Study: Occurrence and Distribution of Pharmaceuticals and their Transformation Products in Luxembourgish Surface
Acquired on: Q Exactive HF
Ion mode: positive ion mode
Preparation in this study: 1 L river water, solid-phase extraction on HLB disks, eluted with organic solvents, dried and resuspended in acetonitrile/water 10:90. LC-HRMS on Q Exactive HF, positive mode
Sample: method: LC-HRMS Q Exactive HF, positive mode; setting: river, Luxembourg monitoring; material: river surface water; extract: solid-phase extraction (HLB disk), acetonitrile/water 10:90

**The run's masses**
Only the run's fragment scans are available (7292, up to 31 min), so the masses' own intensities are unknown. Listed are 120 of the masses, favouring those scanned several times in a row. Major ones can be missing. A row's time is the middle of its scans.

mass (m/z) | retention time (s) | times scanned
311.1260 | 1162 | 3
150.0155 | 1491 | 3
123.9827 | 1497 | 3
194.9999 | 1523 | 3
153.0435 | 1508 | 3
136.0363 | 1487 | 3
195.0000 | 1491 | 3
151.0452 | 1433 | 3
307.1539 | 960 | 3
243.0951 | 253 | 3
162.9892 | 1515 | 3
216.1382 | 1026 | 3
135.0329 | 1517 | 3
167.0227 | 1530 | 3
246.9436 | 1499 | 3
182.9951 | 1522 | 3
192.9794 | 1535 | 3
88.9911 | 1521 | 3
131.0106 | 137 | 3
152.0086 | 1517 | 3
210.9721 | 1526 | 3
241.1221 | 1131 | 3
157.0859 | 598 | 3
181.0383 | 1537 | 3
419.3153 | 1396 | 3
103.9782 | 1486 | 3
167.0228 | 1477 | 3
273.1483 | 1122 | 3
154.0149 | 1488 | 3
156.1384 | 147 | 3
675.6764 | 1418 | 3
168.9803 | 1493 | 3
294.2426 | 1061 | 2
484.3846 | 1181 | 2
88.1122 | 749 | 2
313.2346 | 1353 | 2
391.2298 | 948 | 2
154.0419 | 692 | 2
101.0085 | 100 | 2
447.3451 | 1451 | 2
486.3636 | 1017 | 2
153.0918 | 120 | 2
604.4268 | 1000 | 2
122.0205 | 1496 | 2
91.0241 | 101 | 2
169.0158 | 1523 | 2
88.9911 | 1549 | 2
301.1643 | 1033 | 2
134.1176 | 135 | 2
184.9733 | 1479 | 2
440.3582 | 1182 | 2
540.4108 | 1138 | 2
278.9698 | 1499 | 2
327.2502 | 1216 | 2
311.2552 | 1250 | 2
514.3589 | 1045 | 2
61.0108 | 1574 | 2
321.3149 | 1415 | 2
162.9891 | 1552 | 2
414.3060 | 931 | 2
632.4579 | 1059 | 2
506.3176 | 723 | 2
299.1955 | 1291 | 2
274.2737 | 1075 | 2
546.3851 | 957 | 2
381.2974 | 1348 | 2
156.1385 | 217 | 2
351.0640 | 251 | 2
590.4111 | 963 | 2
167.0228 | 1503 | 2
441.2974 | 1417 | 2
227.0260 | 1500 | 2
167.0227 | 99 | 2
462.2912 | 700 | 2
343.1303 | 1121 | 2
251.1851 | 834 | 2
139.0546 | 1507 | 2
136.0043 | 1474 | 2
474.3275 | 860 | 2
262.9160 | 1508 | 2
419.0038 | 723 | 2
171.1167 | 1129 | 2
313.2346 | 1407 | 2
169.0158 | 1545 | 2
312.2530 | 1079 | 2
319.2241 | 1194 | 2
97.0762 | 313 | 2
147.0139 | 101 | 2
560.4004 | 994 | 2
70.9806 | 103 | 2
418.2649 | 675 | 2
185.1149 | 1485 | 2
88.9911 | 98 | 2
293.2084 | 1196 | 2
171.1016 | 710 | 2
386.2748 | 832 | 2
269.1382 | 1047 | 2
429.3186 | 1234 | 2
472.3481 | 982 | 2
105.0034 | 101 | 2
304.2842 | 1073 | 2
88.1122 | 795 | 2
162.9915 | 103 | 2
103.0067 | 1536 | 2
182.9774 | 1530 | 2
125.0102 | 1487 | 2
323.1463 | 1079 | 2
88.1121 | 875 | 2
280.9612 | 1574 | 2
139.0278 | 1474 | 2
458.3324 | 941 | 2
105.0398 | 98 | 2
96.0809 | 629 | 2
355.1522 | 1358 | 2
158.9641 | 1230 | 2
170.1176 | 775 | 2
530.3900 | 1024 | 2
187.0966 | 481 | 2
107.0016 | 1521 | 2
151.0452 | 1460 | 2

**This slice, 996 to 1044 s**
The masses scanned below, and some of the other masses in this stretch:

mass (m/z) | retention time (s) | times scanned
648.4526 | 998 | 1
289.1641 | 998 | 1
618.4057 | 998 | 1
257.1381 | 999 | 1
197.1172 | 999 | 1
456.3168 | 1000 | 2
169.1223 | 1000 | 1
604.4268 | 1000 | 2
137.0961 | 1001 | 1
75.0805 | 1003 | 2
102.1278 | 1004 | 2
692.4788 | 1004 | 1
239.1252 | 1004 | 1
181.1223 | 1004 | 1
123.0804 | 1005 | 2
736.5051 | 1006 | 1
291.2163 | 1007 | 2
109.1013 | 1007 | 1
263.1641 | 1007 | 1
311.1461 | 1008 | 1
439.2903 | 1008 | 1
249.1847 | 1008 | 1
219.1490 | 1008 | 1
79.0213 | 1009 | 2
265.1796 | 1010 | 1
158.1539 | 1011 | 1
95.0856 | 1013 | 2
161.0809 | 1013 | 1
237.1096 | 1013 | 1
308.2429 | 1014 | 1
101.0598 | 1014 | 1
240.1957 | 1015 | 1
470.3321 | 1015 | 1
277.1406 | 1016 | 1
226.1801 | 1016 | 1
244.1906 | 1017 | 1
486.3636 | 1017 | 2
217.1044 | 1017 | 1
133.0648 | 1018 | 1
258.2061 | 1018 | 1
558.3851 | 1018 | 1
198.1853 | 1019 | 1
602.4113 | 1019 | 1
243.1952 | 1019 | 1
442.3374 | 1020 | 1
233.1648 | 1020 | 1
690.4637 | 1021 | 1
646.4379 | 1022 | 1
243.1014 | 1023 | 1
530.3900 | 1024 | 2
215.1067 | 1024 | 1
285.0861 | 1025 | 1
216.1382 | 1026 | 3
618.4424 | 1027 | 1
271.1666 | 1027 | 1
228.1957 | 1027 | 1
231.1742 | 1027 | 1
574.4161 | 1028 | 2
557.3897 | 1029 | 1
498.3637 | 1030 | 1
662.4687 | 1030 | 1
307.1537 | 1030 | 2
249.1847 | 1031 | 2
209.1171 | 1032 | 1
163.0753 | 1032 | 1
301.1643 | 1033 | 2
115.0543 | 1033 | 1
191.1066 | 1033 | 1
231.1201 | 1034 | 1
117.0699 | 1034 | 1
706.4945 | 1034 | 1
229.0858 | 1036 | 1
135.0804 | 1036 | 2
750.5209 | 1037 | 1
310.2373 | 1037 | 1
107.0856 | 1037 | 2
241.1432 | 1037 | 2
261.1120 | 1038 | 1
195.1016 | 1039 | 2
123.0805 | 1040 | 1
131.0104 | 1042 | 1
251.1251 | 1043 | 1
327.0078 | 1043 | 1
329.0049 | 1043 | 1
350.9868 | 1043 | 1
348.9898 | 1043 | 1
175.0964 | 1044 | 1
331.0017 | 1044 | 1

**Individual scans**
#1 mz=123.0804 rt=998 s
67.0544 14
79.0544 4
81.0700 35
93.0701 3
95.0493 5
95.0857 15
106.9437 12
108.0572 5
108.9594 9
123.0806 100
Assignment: Ion C8H11O+, likely [M+H]+ of C8H10O; structure open. Likely class: Phenols.
Chance of each structure for C8H10O [M+H]+:
3,4-Xylenol, Cc1ccc(O)cc1C: 0.06
2-Methylbenzyl alcohol, Cc1ccccc1CO: 0.04
2,4-dimethylphenol, Cc1ccc(O)c(C)c1: 0.04
4-Ethylphenol, CCc1ccc(O)cc1: 0.04
2,6-Xylenol, Cc1cccc(C)c1O: 0.04
not listed: 0.78
Peak assignments:
m/z 67.0544 C5H7+ loss of C3H4O
m/z 79.0544 C6H7+ loss of C2H4O
m/z 81.0700 C6H9+ loss of C2H2O
m/z 93.0701 C7H9+ loss of CH2O
m/z 95.0493 C6H7O+ loss of C2H4
m/z 95.0857 C7H11+ loss of CO
m/z 108.0572 C7H8O+•
m/z 123.0806 C8H11O+ precursor

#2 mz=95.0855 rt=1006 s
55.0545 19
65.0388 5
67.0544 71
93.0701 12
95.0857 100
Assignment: Composition C7H11+; not identified further.
Peak assignments:
m/z 55.0545 C4H7+ loss of C3H4
m/z 65.0388 C5H5+ loss of C2H6
m/z 67.0544 C5H7+ loss of C2H4
m/z 95.0857 C7H11+ precursor

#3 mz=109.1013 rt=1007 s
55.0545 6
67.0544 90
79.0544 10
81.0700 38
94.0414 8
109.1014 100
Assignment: Composition C8H13+; not identified further.
Peak assignments:
m/z 55.0545 C4H7+ loss of C4H6
m/z 67.0544 C5H7+ loss of C3H6
m/z 79.0544 C6H7+ loss of C2H6
m/z 81.0700 C6H9+ loss of C2H4
m/z 109.1014 C8H13+ precursor

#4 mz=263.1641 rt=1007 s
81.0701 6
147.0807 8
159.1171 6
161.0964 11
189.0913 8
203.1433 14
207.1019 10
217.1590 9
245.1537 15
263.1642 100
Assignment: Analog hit: artemisinin | CC1CCC2C(C)C(=O)OC3OC4(C)CCC1C32OO4 | [M+H-H2O]+ | delta -1.9793 | +CH2 -O. That gives C16H23O3+. The formula is firmer than the structure.
Peak assignments:
m/z 81.0701 C6H9+ loss of C10H14O3
m/z 147.0807 C10H11O+ loss of C6H12O2
m/z 159.1171 C12H15+ loss of C4H8O3
m/z 161.0964 C11H13O+ loss of C5H10O2
m/z 189.0913 C12H13O2+ loss of C4H10O
m/z 203.1433 C14H19O+ loss of C2H4O2
m/z 207.1019 C12H15O3+ loss of C4H8
m/z 217.1590 C15H21O+ loss of CH2O2
m/z 245.1537 C16H21O2+ loss of H2O
m/z 263.1642 C16H23O3+ precursor

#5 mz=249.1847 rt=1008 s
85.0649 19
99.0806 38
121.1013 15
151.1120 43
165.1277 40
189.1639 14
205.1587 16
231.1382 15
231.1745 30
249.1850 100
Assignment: Composition C16H25O2+; not identified further.
Peak assignments:
m/z 85.0649 C5H9O+ loss of C11H16O
m/z 99.0806 C6H11O+ loss of C10H14O
m/z 121.1013 C9H13+ loss of C7H12O2
m/z 151.1120 C10H15O+ loss of C6H10O
m/z 165.1277 C11H17O+ loss of C5H8O
m/z 189.1639 C14H21+ loss of C2H4O2
m/z 205.1587 C14H21O+ loss of C2H4O
m/z 231.1745 C16H23O+ loss of H2O
m/z 249.1850 C16H25O2+ precursor

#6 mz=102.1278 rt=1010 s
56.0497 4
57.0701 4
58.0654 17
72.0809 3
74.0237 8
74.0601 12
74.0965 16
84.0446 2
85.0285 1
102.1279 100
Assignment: Ion C6H16N+, likely [M+H]+ of C6H15N; structure open. Likely class: Organonitrogen compounds.
Chance of each structure for C6H15N [M+H]+:
Triethylamine, CCN(CC)CC: 0.57
hexylamine, CCCCCCN: 0.04
not listed: 0.39
Peak assignments:
m/z 57.0701 C4H9+ loss of C2H7N
m/z 58.0654 C3H8N+ loss of C3H8
m/z 72.0809 C4H10N+ loss of C2H6
m/z 74.0965 C4H12N+ loss of C2H4
m/z 102.1279 C6H16N+ precursor

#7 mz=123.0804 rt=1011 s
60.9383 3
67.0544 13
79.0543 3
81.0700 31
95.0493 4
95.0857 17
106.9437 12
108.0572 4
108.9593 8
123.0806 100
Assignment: Ion C8H11O+, likely [M+H]+ of C8H10O; structure open. Likely class: Phenols.
Chance of each structure for C8H10O [M+H]+:
3,4-Xylenol, Cc1ccc(O)cc1C: 0.06
2-Methylbenzyl alcohol, Cc1ccccc1CO: 0.04
2,4-dimethylphenol, Cc1ccc(O)c(C)c1: 0.04
4-Ethylphenol, CCc1ccc(O)cc1: 0.04
2,6-Xylenol, Cc1cccc(C)c1O: 0.04
not listed: 0.78
Peak assignments:
m/z 67.0544 C5H7+ loss of C3H4O
m/z 79.0543 C6H7+ loss of C2H4O
m/z 81.0700 C6H9+ loss of C2H2O
m/z 95.0493 C6H7O+ loss of C2H4
m/z 95.0857 C7H11+ loss of CO
m/z 108.0572 C7H8O+•
m/z 123.0806 C8H11O+ precursor

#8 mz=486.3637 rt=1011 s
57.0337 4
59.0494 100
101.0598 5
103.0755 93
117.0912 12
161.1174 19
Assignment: Ion C23H52NO9+, likely [M+NH4]+ of C23H48O9; structure open. Likely class: Organooxygen compounds.
Chance of each structure for C23H48O9 [M+NH4]+:
CC(O)COC(C)COC(C)COC(C)COC(C)COC(C)COC(C)COCCO (in silico): 0.09
CC(CO)OCC(C)OCC(C)OCC(C)OCC(C)OCC(C)OCC(C)OCCO (in silico): 0.03
not listed: 0.88
Peak assignments:
m/z 57.0337 C3H5O+
m/z 59.0494 C3H7O+
m/z 101.0598 C5H9O2+
m/z 103.0755 C5H11O2+
m/z 117.0912 C6H13O2+
m/z 161.1174 C8H17O3+

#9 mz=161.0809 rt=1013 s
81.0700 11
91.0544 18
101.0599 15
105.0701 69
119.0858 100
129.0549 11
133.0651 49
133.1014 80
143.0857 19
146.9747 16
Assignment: Best ion formula, uncertain: C7H13O4+. The call may need more than this one scan.

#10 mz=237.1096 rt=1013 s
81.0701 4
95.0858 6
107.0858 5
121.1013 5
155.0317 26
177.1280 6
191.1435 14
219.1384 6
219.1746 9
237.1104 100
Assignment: Best ion formula, uncertain: C11H18NaO4+. This ion alone may not settle the call.
Peak assignments:
m/z 81.0701 C6H9+ loss of C5H9NaO4
m/z 95.0858 C7H11+ loss of C4H7NaO4
m/z 107.0858 C8H11+ loss of C3H7NaO4
m/z 121.1013 C9H13+ loss of C2H5NaO4
m/z 155.0317 C5H8NaO4+ loss of C6H10
m/z 237.1104 C11H18NaO4+ precursor

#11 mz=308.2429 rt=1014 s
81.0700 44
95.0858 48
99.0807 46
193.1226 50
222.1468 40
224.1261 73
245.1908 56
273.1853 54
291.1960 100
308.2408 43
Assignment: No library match. Formula: undetermined. Low-mass fragments fit 99.0807 C6H11O+, 95.0858 C7H11+, 81.0700 C6H9+.

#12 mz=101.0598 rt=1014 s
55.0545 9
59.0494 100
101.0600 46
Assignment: Composition C5H9O2+; not identified further.
Peak assignments:
m/z 55.0545 C4H7+ loss of CH2O2
m/z 59.0494 C3H7O+ loss of C2H2O
m/z 101.0600 C5H9O2+ precursor

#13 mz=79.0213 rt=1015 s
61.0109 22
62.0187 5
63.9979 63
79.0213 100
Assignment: C2H6OS, seen as [M+H]+; assigned to Dimethyl sulfoxide, C[S+](C)[O-].
Chance of each structure for C2H6OS [M+H]+:
Dimethyl sulfoxide, C[S+](C)[O-]: 0.90
not listed: 0.10
Peak assignments:
m/z 61.0109 C2H5S+ loss of H2O
m/z 79.0213 C2H7OS+ precursor

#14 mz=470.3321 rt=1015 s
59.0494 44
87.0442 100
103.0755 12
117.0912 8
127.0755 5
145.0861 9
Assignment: Ion C22H48NO9+, likely [M+NH4]+ of C22H44O9; structure open.
Peak assignments:
m/z 59.0494 C3H7O+
m/z 87.0442 C4H7O2+
m/z 103.0755 C5H11O2+
m/z 117.0912 C6H13O2+
m/z 127.0755 C7H11O2+
m/z 145.0861 C7H13O3+

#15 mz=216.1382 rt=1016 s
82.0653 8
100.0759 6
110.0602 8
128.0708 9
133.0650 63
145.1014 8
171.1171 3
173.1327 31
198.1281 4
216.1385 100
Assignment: Ion C14H18NO+, likely [M+H]+ of C14H17NO; structure open.
Peak assignments:
m/z 82.0653 C5H8N+ loss of C9H10O
m/z 100.0759 C5H10NO+ loss of C9H8
m/z 110.0602 C6H8NO+ loss of C8H10
m/z 133.0650 C9H9O+ loss of C5H9N
m/z 145.1014 C11H13+ loss of C3H5NO
m/z 171.1171 C13H15+ loss of CH3NO
m/z 173.1327 C13H17+ loss of HNCO
m/z 198.1281 C14H16N+ loss of H2O
m/z 216.1385 C14H18NO+ precursor

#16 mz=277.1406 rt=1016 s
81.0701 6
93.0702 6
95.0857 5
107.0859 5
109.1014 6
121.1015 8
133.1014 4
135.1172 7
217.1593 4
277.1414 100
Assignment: Ion C14H22NaO4+, likely [M+Na]+ of C14H22O4; structure open.
Peak assignments:
m/z 81.0701 C6H9+ loss of C8H13NaO4
m/z 93.0702 C7H9+ loss of C7H13NaO4
m/z 95.0857 C7H11+ loss of C7H11NaO4
m/z 107.0859 C8H11+ loss of C6H11NaO4
m/z 109.1014 C8H13+ loss of C6H9NaO4
m/z 121.1015 C9H13+ loss of C5H9NaO4
m/z 133.1014 C10H13+ loss of C4H9NaO4
m/z 135.1172 C10H15+ loss of C4H7NaO4
m/z 277.1414 C14H22NaO4+ precursor

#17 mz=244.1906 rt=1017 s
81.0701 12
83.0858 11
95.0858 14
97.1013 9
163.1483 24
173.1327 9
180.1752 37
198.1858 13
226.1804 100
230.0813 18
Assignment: [M+H]+ of C13H25NO3. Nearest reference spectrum N-Undecanoylglycine, CCCCCCCCCCC(=O)NCC(=O)O; the fit is partial, so an isomer is as likely. Chain, branch and double-bond positions are not determined. (Organic acids and derivatives / Carboxylic acids and derivatives).
Peak assignments:
m/z 81.0701 C6H9+ loss of C7H17NO3
m/z 83.0858 C6H11+ loss of C7H15NO3
m/z 95.0858 C7H11+ loss of C6H15NO3
m/z 97.1013 C7H13+ loss of C6H13NO3
m/z 163.1483 C12H19+
m/z 173.1327 C13H17+
m/z 180.1752 C12H22N+ loss of CH2O2 + H2O
m/z 198.1858 C12H24NO+ loss of CH2O2
m/z 226.1804 C13H24NO2+ loss of H2O

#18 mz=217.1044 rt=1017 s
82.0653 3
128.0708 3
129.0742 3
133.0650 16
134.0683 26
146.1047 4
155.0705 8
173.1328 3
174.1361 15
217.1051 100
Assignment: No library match. Formula: undetermined. Low-mass fragments fit 82.0653 C5H8N+.

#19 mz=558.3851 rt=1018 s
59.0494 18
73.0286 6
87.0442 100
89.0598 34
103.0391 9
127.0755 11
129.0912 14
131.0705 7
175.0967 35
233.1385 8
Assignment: Ion C26H56NO11+, likely [M+NH4]+ of C26H52O11; structure open.
Peak assignments:
m/z 59.0494 C3H7O+
m/z 73.0286 C3H5O2+
m/z 87.0442 C4H7O2+
m/z 89.0598 C4H9O2+
m/z 103.0391 C4H7O3+
m/z 127.0755 C7H11O2+
m/z 129.0912 C7H13O2+
m/z 131.0705 C6H11O3+
m/z 175.0967 C8H15O4+
m/z 233.1385 C11H21O5+

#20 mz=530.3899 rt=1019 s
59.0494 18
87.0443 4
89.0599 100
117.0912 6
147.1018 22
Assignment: Ion C25H56NO10+, likely [M+NH4]+ of C25H52O10; structure open.
Chance of each structure for C25H52O10 [M+NH4]+:
CC(CO)OCC(C)OCC(C)OCC(C)OCC(C)OCC(C)OCC(C)OCCOCCO (in silico): 0.08
COCC(O)COC(C)COC(C)COC(C)COC(C)COC(C)COC(C)COC(C)CO: 0.03
not listed: 0.89
Peak assignments:
m/z 59.0494 C3H7O+
m/z 87.0443 C4H7O2+
m/z 89.0599 C4H9O2+
m/z 117.0912 C6H13O2+
m/z 147.1018 C7H15O3+

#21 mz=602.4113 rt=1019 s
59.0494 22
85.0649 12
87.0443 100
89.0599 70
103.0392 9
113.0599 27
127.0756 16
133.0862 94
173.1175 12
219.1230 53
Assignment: Ion C28H60NO12+, likely [M+NH4]+ of C28H56O12; structure open. Likely class: Carboxylic acids and derivatives.
Peak assignments:
m/z 59.0494 C3H7O+
m/z 85.0649 C5H9O+
m/z 87.0443 C4H7O2+
m/z 89.0599 C4H9O2+
m/z 103.0392 C4H7O3+
m/z 113.0599 C6H9O2+
m/z 127.0756 C7H11O2+
m/z 133.0862 C6H13O3+
m/z 173.1175 C9H17O3+
m/z 219.1230 C10H19O5+

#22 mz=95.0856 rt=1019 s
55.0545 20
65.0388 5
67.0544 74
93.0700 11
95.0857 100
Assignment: Composition C7H11+; not identified further. May be an in-source fragment.
Peak assignments:
m/z 55.0545 C4H7+ loss of C3H4
m/z 65.0388 C5H5+ loss of C2H6
m/z 67.0544 C5H7+ loss of C2H4
m/z 95.0857 C7H11+ precursor

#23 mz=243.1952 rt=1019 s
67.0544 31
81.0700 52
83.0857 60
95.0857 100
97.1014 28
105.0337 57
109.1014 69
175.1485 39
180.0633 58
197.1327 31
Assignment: Ion C14H27O3+, likely [M+H]+ of C14H26O3; structure open. This scan alone may not settle the call.
Chance of each structure for C14H26O3 [M+H]+:
methyl 11-oxotridecanoate, CCC(=O)CCCCCCCCCC(=O)OC: 0.12
not listed: 0.88
Peak assignments:
m/z 67.0544 C5H7+ loss of C9H20O3
m/z 81.0700 C6H9+ loss of C8H18O3
m/z 83.0857 C6H11+ loss of C8H16O3
m/z 95.0857 C7H11+ loss of C7H16O3
m/z 97.1014 C7H13+ loss of C7H14O3
m/z 109.1014 C8H13+ loss of C6H14O3
m/z 175.1485 C13H19+

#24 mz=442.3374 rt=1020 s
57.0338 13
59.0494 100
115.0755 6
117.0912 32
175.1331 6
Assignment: [M+NH4]+ of C21H44O8, probably PPG (7), CC(O)COC(C)COC(C)COC(C)COC(C)COC(C)COC(C)CO. Likely class: Organooxygen compounds.
Chance of each structure for C21H44O8 [M+NH4]+:
PPG (7), CC(O)COC(C)COC(C)COC(C)COC(C)COC(C)COC(C)CO: 0.85
CC(O)COCC(C)OCC(C)OCC(C)OCC(C)OCC(C)OCC(C)O: 0.03
not listed: 0.12
Peak assignments:
m/z 57.0338 C3H5O+
m/z 59.0494 C3H7O+
m/z 115.0755 C6H11O2+
m/z 117.0912 C6H13O2+
m/z 175.1331 C9H19O3+

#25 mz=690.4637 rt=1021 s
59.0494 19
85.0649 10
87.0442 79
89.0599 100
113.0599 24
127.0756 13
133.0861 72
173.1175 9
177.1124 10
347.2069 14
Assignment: Ion C32H68NO14+, likely [M+NH4]+ of C32H64O14; structure open.
Peak assignments:
m/z 59.0494 C3H7O+
m/z 85.0649 C5H9O+
m/z 87.0442 C4H7O2+
m/z 89.0599 C4H9O2+
m/z 113.0599 C6H9O2+
m/z 127.0756 C7H11O2+
m/z 133.0861 C6H13O3+
m/z 173.1175 C9H17O3+
m/z 177.1124 C8H17O4+
m/z 347.2069 C17H31O7+

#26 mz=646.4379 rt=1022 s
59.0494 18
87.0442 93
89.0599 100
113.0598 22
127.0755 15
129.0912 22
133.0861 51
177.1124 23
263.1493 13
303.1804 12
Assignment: Ion C30H64NO13+, likely [M+NH4]+ of C30H60O13; structure open.
Chance of each structure for C30H60O13 [M+NH4]+:
C=CCOCCOCCOCCOCCOCCOCCOCCOCCOCCOCCOCCOCCOC(C)C: 0.11
OCCOCCOCCOCCOCCOCCOCCOCCOCCOCCOCCOCCOC1CCCCC1 (in silico): 0.05
not listed: 0.84
Peak assignments:
m/z 59.0494 C3H7O+
m/z 87.0442 C4H7O2+
m/z 89.0599 C4H9O2+
m/z 113.0598 C6H9O2+
m/z 127.0755 C7H11O2+
m/z 129.0912 C7H13O2+
m/z 133.0861 C6H13O3+
m/z 177.1124 C8H17O4+
m/z 263.1493 C12H23O6+
m/z 303.1804 C15H27O6+

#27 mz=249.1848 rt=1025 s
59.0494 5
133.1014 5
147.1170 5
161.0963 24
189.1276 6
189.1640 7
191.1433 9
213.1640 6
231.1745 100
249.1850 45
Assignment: Ion C16H25O2+, likely [M+H]+ of C16H24O2; structure open.
Chance of each structure for C16H24O2 [M+H]+:
CC1=C2CC3CC(CO)C(C)C2(CC1=O)C3(C)C: 0.13
CCCC1CCC2=C(CCC3(C)C2=CCC3O)O1: 0.08
CC1(C)CCCC2(C)C1=CC(=O)C1(C)OCCC21: 0.04
not listed: 0.75
Peak assignments:
m/z 59.0494 C3H7O+ loss of C13H18O
m/z 133.1014 C10H13+ loss of C6H12O2
m/z 147.1170 C11H15+ loss of C5H10O2
m/z 161.0963 C11H13O+ loss of C5H12O
m/z 189.1276 C13H17O+ loss of C3H8O
m/z 189.1640 C14H21+ loss of C2H4O2
m/z 191.1433 C13H19O+ loss of C3H6O
m/z 213.1640 C16H21+ loss of 2 H2O
m/z 231.1745 C16H23O+ loss of H2O
m/z 249.1850 C16H25O2+ precursor

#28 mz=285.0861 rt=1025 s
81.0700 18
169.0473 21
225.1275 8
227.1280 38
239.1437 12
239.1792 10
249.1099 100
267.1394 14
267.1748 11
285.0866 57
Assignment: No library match. Formula: undetermined. Neutral losses: HCl to 249.1099. Low-mass fragments fit 81.0700 C6H9+.

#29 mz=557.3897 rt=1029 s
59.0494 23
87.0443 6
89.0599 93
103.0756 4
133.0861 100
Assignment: Best ion formula, uncertain: C27H57O11+. This ion alone may not settle the call.
Peak assignments:
m/z 59.0494 C3H7O+
m/z 87.0443 C4H7O2+
m/z 89.0599 C4H9O2+
m/z 103.0756 C5H11O2+
m/z 133.0861 C6H13O3+

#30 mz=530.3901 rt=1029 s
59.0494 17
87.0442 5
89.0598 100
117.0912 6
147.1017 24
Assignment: Ion C25H56NO10+, likely [M+NH4]+ of C25H52O10; structure open.
Chance of each structure for C25H52O10 [M+NH4]+:
CC(CO)OCC(C)OCC(C)OCC(C)OCC(C)OCC(C)OCC(C)OCCOCCO (in silico): 0.08
COCC(O)COC(C)COC(C)COC(C)COC(C)COC(C)COC(C)COC(C)CO: 0.03
not listed: 0.89
Peak assignments:
m/z 59.0494 C3H7O+
m/z 87.0442 C4H7O2+
m/z 89.0598 C4H9O2+
m/z 117.0912 C6H13O2+
m/z 147.1017 C7H15O3+

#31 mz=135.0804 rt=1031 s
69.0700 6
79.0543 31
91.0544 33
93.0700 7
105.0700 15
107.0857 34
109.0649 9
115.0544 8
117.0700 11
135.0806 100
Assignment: Composition C9H11O+; not identified further.
Peak assignments:
m/z 69.0700 C5H9+ loss of C4H2O
m/z 79.0543 C6H7+ loss of C3H4O
m/z 91.0544 C7H7+ loss of C2H4O
m/z 93.0700 C7H9+ loss of C2H2O
m/z 105.0700 C8H9+ loss of CH2O
m/z 107.0857 C8H11+ loss of CO
m/z 109.0649 C7H9O+ loss of C2H2
m/z 117.0700 C9H9+ loss of H2O
m/z 135.0806 C9H11O+ precursor

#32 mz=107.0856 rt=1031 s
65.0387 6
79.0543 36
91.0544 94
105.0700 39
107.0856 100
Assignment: Composition C8H11+; not identified further.
Peak assignments:
m/z 65.0387 C5H5+ loss of C3H6
m/z 79.0543 C6H7+ loss of C2H4
m/z 91.0544 C7H7+ loss of CH4
m/z 107.0856 C8H11+ precursor

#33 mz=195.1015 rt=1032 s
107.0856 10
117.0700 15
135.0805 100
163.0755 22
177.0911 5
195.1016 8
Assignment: Composition C11H15O3+; not identified further.
Peak assignments:
m/z 107.0856 C8H11+ loss of C3H4O3
m/z 117.0700 C9H9+ loss of C2H6O3
m/z 135.0805 C9H11O+ loss of C2H4O2
m/z 163.0755 C10H11O2+ loss of CH4O
m/z 177.0911 C11H13O2+ loss of H2O
m/z 195.1016 C11H15O3+ precursor

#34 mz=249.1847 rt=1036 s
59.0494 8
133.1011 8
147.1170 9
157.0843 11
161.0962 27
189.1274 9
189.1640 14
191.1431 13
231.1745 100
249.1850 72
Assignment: Ion C16H25O2+, likely [M+H]+ of C16H24O2; structure open.
Peak assignments:
m/z 59.0494 C3H7O+ loss of C13H18O
m/z 133.1011 C10H13+ loss of C6H12O2
m/z 147.1170 C11H15+ loss of C5H10O2
m/z 161.0962 C11H13O+ loss of C5H12O
m/z 189.1274 C13H17O+ loss of C3H8O
m/z 189.1640 C14H21+ loss of C2H4O2
m/z 191.1431 C13H19O+ loss of C3H6O
m/z 231.1745 C16H23O+ loss of H2O
m/z 249.1850 C16H25O2+ precursor

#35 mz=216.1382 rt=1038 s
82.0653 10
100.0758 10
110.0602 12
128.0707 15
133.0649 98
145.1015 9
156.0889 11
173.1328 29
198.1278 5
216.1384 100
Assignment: Ion C14H18NO+, likely [M+H]+ of C14H17NO; structure open.
Peak assignments:
m/z 82.0653 C5H8N+ loss of C9H10O
m/z 100.0758 C5H10NO+ loss of C9H8
m/z 110.0602 C6H8NO+ loss of C8H10
m/z 133.0649 C9H9O+ loss of C5H9N
m/z 145.1015 C11H13+ loss of C3H5NO
m/z 173.1328 C13H17+ loss of HNCO
m/z 198.1278 C14H16N+ loss of H2O
m/z 216.1384 C14H18NO+ precursor

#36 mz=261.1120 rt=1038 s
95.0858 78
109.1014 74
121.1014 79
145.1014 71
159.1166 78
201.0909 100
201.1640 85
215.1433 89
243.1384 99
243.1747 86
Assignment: Composition C15H17O4+; not identified further.
Peak assignments:
m/z 95.0858 C7H11+ loss of C8H6O4
m/z 109.1014 C8H13+ loss of C7H4O4
m/z 121.1014 C9H13+ loss of C6H4O4
m/z 145.1014 C11H13+ loss of C4H4O4
m/z 159.1166 C12H15+ loss of C3H2O4
m/z 201.0909 C13H13O2+ loss of C2H4O2

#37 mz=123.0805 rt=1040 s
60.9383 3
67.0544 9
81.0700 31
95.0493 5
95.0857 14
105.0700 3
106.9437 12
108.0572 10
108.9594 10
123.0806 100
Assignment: Composition C8H11O+; not identified further. Likely class: Phenols. May be an in-source fragment.
Peak assignments:
m/z 67.0544 C5H7+ loss of C3H4O
m/z 81.0700 C6H9+ loss of C2H2O
m/z 95.0493 C6H7O+ loss of C2H4
m/z 95.0857 C7H11+ loss of CO
m/z 105.0700 C8H9+ loss of H2O
m/z 108.0572 C7H8O+•
m/z 123.0806 C8H11O+ precursor

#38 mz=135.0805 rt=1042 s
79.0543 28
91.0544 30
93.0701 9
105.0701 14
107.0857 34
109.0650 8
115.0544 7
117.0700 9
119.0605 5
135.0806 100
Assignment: Composition C9H11O+; not identified further. May be an in-source fragment.
Peak assignments:
m/z 79.0543 C6H7+ loss of C3H4O
m/z 91.0544 C7H7+ loss of C2H4O
m/z 93.0701 C7H9+ loss of C2H2O
m/z 105.0701 C8H9+ loss of CH2O
m/z 107.0857 C8H11+ loss of CO
m/z 109.0650 C7H9O+ loss of C2H2
m/z 117.0700 C9H9+ loss of H2O
m/z 135.0806 C9H11O+ precursor

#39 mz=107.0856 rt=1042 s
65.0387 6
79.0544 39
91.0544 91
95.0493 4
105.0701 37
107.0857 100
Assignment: Composition C8H11+; not identified further.
Peak assignments:
m/z 65.0387 C5H5+ loss of C3H6
m/z 79.0544 C6H7+ loss of C2H4
m/z 91.0544 C7H7+ loss of CH4
m/z 107.0857 C8H11+ precursor

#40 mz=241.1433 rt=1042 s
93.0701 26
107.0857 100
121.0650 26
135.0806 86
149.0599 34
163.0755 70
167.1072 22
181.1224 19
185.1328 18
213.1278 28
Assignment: Ion C13H21O4+, likely [M+H]+ of C13H20O4; structure open.
Peak assignments:
m/z 93.0701 C7H9+ loss of C6H12O4
m/z 107.0857 C8H11+ loss of C5H10O4
m/z 121.0650 C8H9O+ loss of C5H12O3
m/z 135.0806 C9H11O+ loss of C4H10O3
m/z 163.0755 C10H11O2+
m/z 167.1072 C10H15O2+ loss of C3H6O2
m/z 181.1224 C11H17O2+ loss of C2H4O2

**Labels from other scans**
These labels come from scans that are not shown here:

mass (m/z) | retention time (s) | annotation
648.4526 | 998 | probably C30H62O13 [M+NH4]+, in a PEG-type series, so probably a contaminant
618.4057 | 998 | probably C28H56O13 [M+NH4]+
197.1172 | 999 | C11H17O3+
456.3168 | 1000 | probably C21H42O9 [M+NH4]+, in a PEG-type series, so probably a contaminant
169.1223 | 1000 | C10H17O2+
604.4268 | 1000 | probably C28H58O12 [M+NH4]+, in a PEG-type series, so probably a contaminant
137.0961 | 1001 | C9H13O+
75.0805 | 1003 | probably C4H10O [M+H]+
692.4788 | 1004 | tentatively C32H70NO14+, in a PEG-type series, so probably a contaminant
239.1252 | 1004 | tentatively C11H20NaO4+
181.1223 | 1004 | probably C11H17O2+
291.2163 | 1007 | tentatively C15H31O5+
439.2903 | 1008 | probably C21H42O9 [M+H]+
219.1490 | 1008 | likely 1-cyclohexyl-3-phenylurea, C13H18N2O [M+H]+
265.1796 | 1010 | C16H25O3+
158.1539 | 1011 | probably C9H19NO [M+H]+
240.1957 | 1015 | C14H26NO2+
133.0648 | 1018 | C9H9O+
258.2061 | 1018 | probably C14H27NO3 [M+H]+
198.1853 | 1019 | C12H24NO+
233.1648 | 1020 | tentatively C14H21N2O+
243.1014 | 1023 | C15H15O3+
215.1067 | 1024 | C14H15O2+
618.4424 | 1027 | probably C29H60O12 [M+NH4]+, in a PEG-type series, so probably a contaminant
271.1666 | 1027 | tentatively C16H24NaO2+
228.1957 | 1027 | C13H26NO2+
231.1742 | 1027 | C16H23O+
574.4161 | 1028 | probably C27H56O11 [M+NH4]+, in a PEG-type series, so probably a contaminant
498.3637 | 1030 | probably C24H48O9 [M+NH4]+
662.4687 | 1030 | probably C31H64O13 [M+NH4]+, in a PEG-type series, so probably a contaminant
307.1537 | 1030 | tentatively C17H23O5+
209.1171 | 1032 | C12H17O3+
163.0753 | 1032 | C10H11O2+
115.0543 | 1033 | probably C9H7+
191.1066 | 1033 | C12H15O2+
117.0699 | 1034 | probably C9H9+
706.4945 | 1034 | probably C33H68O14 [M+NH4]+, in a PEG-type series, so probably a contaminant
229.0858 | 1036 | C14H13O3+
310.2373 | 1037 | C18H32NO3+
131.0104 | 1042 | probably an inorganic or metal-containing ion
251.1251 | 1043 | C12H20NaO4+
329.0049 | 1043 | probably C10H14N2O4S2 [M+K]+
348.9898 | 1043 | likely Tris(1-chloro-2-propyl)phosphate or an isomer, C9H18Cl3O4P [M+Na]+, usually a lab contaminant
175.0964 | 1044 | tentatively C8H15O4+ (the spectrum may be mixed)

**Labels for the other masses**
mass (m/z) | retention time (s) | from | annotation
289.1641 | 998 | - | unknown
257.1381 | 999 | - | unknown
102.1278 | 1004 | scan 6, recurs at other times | probably C6H15N [M+H]+ (perhaps background, or a peak's tail)
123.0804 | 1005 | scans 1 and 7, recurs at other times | probably C8H10O [M+H]+ (perhaps background, or a peak's tail)
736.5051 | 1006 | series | probably a PEG-type polymer or detergent, one of a series 44.026 Da apart in neutral mass
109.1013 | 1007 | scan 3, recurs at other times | C8H13+ (perhaps background, or a peak's tail)
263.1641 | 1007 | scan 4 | C16H23O3+
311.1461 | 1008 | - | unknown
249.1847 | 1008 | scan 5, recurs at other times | C16H25O2+ (perhaps background, or a peak's tail)
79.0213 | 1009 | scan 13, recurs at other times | Dimethyl sulfoxide, C2H6OS [M+H]+, usually a lab contaminant (perhaps background, or a peak's tail)
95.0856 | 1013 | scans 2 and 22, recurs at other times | C7H11+ (perhaps background, or a peak's tail)
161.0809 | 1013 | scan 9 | tentatively C7H13O4+
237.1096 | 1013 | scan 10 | tentatively C11H18NaO4+
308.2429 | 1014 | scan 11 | unknown
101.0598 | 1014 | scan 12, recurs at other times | C5H9O2+ (perhaps background, or a peak's tail)
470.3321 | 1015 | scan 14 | probably C22H44O9 [M+NH4]+, in a PEG-type series, so probably a contaminant
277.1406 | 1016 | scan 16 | probably C14H22O4 [M+Na]+
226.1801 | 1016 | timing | probably [M+H-H2O]+ of the molecule that gives 244.1906 (tentatively N-Undecanoylglycine or an isomer)
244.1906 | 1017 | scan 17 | tentatively N-Undecanoylglycine or an isomer, C13H25NO3 [M+H]+
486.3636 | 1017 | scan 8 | probably C23H48O9 [M+NH4]+, in a PEG-type series, so probably a contaminant
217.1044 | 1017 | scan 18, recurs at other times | unknown (perhaps background, or a peak's tail)
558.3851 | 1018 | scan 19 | probably C26H52O11 [M+NH4]+, in a PEG-type series, so probably a contaminant
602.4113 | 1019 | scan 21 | probably C28H56O12 [M+NH4]+, in a PEG-type series, so probably a contaminant
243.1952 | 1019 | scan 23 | probably C14H26O3 [M+H]+
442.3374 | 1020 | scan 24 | likely PPG (7), C21H44O8 [M+NH4]+, usually a lab contaminant
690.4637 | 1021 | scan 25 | probably C32H64O14 [M+NH4]+, in a PEG-type series, so probably a contaminant
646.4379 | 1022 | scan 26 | probably C30H60O13 [M+NH4]+, in a PEG-type series, so probably a contaminant
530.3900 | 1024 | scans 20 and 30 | probably C25H52O10 [M+NH4]+, in a PEG-type series, so probably a contaminant
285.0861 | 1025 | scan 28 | unknown
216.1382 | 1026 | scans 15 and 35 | probably C14H17NO [M+H]+
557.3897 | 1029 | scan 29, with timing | probably [M+H]+ of the molecule that gives 574.4161 (C27H56O11), in a PEG-type series, so probably a contaminant
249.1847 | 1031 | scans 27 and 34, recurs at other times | probably C16H24O2 [M+H]+ (perhaps background, or a peak's tail)
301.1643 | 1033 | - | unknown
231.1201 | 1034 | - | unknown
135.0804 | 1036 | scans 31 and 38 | C9H11O+
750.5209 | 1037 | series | probably a PEG-type polymer or detergent, one of a series 44.026 Da apart in neutral mass
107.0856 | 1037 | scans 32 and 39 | C8H11+
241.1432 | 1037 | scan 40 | probably C13H20O4 [M+H]+
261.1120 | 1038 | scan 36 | C15H17O4+
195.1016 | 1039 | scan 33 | C11H15O3+
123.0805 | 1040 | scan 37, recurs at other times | C8H11O+ (perhaps background, or a peak's tail)
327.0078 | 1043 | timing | probably [M+H]+ of the molecule that gives 348.9898 (likely Tris(1-chloro-2-propyl)phosphate or an isomer), usually a lab contaminant
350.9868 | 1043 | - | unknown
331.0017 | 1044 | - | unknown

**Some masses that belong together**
- At 1017 s, 2 masses probably come from one molecule, tentatively N-Undecanoylglycine or an isomer (C13H25NO3): 244.1906 [M+H]+ and 226.1801 [M+H-H2O]+.
- At 1028 s, 2 masses probably come from one molecule, C27H56O11, in a PEG-type series, so probably a contaminant: 574.4161 [M+NH4]+ and 557.3897 [M+H]+.
- At 1043 s, 2 masses probably come from one molecule, likely Tris(1-chloro-2-propyl)phosphate or an isomer (C9H18Cl3O4P), usually a lab contaminant: 348.9898 [M+Na]+ and 327.0078 [M+H]+.